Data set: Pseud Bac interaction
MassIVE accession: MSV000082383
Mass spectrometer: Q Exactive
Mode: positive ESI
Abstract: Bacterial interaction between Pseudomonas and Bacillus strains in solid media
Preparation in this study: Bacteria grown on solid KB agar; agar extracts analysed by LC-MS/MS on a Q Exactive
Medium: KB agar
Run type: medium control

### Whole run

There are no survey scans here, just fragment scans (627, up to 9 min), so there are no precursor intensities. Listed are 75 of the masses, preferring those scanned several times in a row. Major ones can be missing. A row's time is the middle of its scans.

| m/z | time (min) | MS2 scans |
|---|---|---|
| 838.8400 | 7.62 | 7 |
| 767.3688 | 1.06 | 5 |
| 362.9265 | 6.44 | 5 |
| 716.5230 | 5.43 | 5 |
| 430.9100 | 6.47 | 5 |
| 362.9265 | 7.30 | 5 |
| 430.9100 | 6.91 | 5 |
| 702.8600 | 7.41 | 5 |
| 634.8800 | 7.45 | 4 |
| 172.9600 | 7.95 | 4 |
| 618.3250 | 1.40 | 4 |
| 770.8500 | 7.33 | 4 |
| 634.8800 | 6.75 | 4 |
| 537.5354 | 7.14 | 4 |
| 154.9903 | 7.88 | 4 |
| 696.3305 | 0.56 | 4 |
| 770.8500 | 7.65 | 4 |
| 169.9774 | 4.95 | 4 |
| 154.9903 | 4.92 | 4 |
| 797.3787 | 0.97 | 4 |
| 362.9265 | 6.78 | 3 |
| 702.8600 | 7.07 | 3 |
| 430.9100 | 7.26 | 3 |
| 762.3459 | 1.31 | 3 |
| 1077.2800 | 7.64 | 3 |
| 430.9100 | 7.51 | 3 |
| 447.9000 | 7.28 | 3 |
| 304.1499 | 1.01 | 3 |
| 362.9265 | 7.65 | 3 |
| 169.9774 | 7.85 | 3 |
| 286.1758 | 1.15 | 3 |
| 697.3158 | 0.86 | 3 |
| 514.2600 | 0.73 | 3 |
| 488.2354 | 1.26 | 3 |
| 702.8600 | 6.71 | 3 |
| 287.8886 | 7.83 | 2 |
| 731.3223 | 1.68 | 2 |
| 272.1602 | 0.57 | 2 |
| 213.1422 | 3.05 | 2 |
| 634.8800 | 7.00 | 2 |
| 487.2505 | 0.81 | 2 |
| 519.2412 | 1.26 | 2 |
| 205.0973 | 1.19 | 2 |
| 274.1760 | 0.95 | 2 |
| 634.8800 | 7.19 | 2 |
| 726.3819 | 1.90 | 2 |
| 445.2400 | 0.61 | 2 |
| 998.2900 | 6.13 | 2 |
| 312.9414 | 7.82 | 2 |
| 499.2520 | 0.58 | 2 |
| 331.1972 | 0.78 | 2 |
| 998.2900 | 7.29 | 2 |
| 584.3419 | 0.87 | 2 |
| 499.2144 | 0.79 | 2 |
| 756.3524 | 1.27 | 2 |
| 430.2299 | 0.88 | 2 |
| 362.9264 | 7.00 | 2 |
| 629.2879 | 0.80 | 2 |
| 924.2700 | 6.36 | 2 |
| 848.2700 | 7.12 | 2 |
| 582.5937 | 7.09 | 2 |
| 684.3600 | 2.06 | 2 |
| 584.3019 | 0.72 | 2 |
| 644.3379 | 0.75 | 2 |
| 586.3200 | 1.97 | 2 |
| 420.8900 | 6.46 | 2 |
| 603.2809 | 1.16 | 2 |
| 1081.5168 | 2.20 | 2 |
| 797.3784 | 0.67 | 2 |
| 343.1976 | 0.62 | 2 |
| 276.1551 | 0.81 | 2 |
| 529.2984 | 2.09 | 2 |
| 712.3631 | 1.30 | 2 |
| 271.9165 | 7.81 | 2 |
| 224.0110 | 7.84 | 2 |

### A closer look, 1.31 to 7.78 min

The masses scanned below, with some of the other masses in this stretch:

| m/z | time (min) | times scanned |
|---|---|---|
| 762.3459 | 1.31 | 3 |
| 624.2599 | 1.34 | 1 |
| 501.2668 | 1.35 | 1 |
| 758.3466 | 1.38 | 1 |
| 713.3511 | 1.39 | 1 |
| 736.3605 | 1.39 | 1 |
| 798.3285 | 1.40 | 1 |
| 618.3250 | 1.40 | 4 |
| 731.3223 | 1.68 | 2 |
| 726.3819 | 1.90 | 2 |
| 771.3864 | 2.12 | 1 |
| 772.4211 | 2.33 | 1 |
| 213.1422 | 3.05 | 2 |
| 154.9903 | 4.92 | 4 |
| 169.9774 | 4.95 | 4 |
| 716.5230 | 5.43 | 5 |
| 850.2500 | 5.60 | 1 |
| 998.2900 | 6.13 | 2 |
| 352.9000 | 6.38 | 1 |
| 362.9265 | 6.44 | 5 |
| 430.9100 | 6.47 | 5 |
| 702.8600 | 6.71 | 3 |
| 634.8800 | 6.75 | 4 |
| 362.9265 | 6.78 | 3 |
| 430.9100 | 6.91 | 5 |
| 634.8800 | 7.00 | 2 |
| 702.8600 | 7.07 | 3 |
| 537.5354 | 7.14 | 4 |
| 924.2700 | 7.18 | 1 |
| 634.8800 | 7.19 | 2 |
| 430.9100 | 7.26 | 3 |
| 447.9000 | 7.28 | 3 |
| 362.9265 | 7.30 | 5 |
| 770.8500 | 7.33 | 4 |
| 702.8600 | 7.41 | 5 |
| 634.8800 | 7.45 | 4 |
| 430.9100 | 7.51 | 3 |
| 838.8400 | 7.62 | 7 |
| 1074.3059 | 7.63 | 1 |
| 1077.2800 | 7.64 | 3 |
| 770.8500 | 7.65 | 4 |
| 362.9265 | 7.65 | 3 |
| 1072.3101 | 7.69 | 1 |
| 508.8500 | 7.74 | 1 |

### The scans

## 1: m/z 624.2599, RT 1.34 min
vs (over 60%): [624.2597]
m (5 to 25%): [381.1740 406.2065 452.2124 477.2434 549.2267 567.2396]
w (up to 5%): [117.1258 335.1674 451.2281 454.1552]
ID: Ion formula probably C24H39N7NaO11+.
Annotated peaks:
  549.2267 C22H34N6NaO9+
  624.2597 precursor

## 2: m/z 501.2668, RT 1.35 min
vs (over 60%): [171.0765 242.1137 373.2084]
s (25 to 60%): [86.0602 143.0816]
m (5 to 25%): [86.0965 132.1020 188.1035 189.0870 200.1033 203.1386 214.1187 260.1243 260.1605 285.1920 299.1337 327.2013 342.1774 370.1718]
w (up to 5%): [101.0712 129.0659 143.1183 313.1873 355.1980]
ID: C21H37N6O8+; most likely C21H36N6O8 as [M+H]+. No structure assigned. A better scan would help confirm this.
Annotated peaks:
  86.0602 C4H8NO+
  86.0965 C5H12N+
  101.0712 C4H9N2O+
  129.0659 C5H9N2O2+
  132.1020 C6H14NO2+
  143.0816 C6H11N2O2+
  171.0765 C7H11N2O3+
  188.1035 C7H14N3O3+
  189.0870 C7H13N2O4+
  200.1033 C8H14N3O3+
  203.1386 C9H19N2O3+
  214.1187 C9H16N3O3+
  242.1137 C10H16N3O4+
  260.1243 C10H18N3O5+
  260.1605 C11H22N3O4+
  285.1920 C13H25N4O3+
  327.2013 C14H31O8+
  342.1774 C14H24N5O5+
  370.1718 C15H24N5O6+
  373.2084 C16H29N4O6+

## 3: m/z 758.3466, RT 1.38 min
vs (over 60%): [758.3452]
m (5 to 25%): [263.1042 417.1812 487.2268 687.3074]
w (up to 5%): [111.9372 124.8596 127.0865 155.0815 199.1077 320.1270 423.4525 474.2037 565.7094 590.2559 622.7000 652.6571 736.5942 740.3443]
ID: Ion formula probably C32H49N9NaO11+. A better scan would help confirm this.
Annotated peaks:
  127.0865 C6H11N2O+
  155.0815 C7H11N2O2+
  199.1077 C9H15N2O3+
  758.3452 precursor

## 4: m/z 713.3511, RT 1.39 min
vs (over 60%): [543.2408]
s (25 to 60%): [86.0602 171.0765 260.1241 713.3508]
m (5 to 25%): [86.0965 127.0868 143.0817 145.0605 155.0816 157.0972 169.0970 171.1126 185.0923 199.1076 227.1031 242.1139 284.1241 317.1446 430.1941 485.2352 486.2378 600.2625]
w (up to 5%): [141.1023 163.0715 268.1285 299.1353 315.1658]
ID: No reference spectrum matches. Formula candidates: C35H49N6O10+, score 0.23. Low-mass fragments fit 171.0765 C7H11N2O3+, 157.0972 C7H13N2O2+, 155.0816 C7H11N2O2+, 145.0605 C5H9N2O3+, 143.0817 C6H11N2O2+, 127.0868 C6H11N2O+, 86.0965 C5H12N+, 86.0602 C4H8NO+.

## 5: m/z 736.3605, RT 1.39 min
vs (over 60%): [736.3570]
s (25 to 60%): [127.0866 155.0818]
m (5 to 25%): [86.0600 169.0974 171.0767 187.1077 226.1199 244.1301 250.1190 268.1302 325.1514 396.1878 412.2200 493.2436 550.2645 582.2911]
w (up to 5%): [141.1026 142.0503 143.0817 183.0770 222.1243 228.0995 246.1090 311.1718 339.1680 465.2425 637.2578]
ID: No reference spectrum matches. No formula scored well. Low-mass fragments fit 171.0767 C7H11N2O3+, 169.0974 C8H13N2O2+, 155.0818 C7H11N2O2+, 143.0817 C6H11N2O2+, 142.0503 C6H8NO3+, 141.1026 C7H13N2O+, 127.0866 C6H11N2O+, 86.0600 C4H8NO+.

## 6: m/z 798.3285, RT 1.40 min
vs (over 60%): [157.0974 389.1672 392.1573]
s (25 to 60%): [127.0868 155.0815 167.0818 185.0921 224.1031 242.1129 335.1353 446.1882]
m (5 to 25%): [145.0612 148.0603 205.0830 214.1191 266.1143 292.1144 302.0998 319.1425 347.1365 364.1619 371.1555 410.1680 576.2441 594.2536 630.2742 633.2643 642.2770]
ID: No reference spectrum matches. No formula scored well. Low-mass fragments fit 167.0818 C8H11N2O2+, 157.0974 C7H13N2O2+, 155.0815 C7H11N2O2+, 145.0612 C5H9N2O3+, 127.0868 C6H11N2O+.

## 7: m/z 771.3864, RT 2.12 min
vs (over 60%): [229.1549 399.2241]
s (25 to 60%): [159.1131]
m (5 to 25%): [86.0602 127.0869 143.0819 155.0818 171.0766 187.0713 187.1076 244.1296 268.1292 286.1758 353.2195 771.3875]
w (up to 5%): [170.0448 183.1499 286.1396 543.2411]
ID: Ion formula probably C33H55N8O13+.
Annotated peaks:
  86.0602 C4H8NO+
  127.0869 C6H11N2O+
  143.0819 C6H11N2O2+
  155.0818 C7H11N2O2+
  159.1131 C7H15N2O2+
  171.0766 C7H11N2O3+
  187.0713 C7H11N2O4+
  187.1076 C8H15N2O3+
  229.1549 C11H21N2O3+
  268.1292 C12H18N3O4+
  286.1758 C13H24N3O4+
  771.3875 precursor

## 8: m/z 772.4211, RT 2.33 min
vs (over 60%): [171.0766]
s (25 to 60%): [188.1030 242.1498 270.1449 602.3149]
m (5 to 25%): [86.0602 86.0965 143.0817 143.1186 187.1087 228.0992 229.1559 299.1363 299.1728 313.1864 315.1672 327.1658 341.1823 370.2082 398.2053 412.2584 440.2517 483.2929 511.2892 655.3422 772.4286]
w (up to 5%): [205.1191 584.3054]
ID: C33H58N9O12+; most likely C33H57N9O12 as [M+H]+. No structure assigned.
Annotated peaks:
  86.0602 C4H8NO+
  86.0965 C5H12N+
  143.0817 C6H11N2O2+
  143.1186 C7H15N2O+
  171.0766 C7H11N2O3+
  187.1087 C8H15N2O3+
  188.1030 C7H14N3O3+
  228.0992 C10H10N7+
  242.1498 C11H20N3O3+
  270.1449 C12H20N3O4+
  440.2517 C20H34N5O6+
  772.4286 precursor

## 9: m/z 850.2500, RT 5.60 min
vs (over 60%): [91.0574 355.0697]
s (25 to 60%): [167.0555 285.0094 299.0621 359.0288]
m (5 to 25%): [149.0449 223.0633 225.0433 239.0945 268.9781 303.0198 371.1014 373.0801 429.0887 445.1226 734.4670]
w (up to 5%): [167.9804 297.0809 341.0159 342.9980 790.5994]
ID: Likely siloxane background ion.

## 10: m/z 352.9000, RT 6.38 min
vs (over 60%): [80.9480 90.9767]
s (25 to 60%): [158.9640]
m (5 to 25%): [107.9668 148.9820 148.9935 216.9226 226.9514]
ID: Likely inorganic or metal-containing ion.

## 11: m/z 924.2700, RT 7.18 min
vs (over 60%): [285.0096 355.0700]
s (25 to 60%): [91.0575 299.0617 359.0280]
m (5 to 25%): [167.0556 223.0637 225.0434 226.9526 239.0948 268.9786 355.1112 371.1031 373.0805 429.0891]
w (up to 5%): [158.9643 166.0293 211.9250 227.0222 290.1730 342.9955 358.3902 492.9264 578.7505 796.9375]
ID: Likely siloxane background ion.

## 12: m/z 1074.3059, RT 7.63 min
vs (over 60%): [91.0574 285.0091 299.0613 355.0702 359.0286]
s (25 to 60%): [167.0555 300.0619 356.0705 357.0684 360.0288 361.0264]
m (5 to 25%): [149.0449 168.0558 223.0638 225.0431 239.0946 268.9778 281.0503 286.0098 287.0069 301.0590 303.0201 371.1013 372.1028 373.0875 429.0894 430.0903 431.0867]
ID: Likely siloxane background ion.

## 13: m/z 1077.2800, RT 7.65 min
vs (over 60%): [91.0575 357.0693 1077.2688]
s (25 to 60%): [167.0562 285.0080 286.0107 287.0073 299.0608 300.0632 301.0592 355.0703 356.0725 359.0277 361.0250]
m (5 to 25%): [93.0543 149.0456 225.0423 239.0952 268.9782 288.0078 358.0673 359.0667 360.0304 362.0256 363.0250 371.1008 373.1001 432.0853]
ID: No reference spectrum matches. No formula scored well. Low-mass fragments fit 149.0456 C6H5N4O+, 93.0543 C3H9O3+.

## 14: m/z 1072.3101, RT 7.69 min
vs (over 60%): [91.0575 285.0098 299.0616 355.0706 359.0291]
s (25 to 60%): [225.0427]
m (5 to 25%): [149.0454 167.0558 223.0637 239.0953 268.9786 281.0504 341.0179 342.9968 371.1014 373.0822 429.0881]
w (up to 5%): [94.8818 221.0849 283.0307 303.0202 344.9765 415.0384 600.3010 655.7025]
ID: Likely siloxane background ion.

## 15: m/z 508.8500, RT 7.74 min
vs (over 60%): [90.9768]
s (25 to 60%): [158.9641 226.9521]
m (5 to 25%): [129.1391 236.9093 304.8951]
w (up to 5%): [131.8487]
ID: Likely inorganic or metal-containing ion.

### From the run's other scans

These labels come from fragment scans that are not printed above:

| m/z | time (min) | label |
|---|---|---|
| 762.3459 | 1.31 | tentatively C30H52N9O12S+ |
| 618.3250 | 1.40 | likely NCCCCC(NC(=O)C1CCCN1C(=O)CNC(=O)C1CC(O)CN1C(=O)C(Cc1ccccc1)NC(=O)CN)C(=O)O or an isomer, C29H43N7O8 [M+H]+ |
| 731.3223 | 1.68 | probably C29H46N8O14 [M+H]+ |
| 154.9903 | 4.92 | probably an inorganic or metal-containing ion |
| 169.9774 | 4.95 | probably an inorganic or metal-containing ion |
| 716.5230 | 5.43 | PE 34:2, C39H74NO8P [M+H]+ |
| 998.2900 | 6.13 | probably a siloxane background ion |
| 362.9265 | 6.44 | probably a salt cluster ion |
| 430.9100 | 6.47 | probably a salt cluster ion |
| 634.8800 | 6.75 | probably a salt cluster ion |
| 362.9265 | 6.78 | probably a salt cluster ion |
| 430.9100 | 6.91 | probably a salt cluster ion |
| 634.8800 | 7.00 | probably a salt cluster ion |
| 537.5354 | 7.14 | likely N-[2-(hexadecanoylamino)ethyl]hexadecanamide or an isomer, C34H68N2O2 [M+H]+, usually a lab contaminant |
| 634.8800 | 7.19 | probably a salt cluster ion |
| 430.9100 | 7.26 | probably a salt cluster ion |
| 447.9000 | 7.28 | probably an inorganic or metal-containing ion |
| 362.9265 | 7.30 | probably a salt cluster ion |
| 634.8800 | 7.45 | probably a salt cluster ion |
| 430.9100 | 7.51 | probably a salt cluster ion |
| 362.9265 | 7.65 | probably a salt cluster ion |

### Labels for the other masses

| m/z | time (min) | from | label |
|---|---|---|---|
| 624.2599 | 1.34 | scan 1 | tentatively C24H39N7NaO11+ |
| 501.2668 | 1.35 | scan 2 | probably C21H36N6O8 [M+H]+ |
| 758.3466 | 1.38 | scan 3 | tentatively C32H49N9NaO11+ |
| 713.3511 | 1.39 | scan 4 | unknown |
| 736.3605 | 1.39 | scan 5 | unknown |
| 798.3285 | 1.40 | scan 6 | unknown |
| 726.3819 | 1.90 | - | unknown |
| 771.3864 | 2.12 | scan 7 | tentatively C33H55N8O13+ |
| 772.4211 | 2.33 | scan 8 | probably C33H57N9O12 [M+H]+ |
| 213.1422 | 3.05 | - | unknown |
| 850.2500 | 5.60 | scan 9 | probably a siloxane background ion |
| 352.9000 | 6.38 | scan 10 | probably an inorganic or metal-containing ion |
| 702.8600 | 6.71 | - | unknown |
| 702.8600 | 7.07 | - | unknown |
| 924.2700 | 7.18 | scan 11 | probably a siloxane background ion |
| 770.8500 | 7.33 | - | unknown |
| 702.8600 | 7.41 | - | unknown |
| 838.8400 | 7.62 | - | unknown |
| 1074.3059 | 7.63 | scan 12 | probably a siloxane background ion |
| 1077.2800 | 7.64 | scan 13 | unknown |
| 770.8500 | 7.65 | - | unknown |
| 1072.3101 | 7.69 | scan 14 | probably a siloxane background ion |
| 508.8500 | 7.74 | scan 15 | probably an inorganic or metal-containing ion |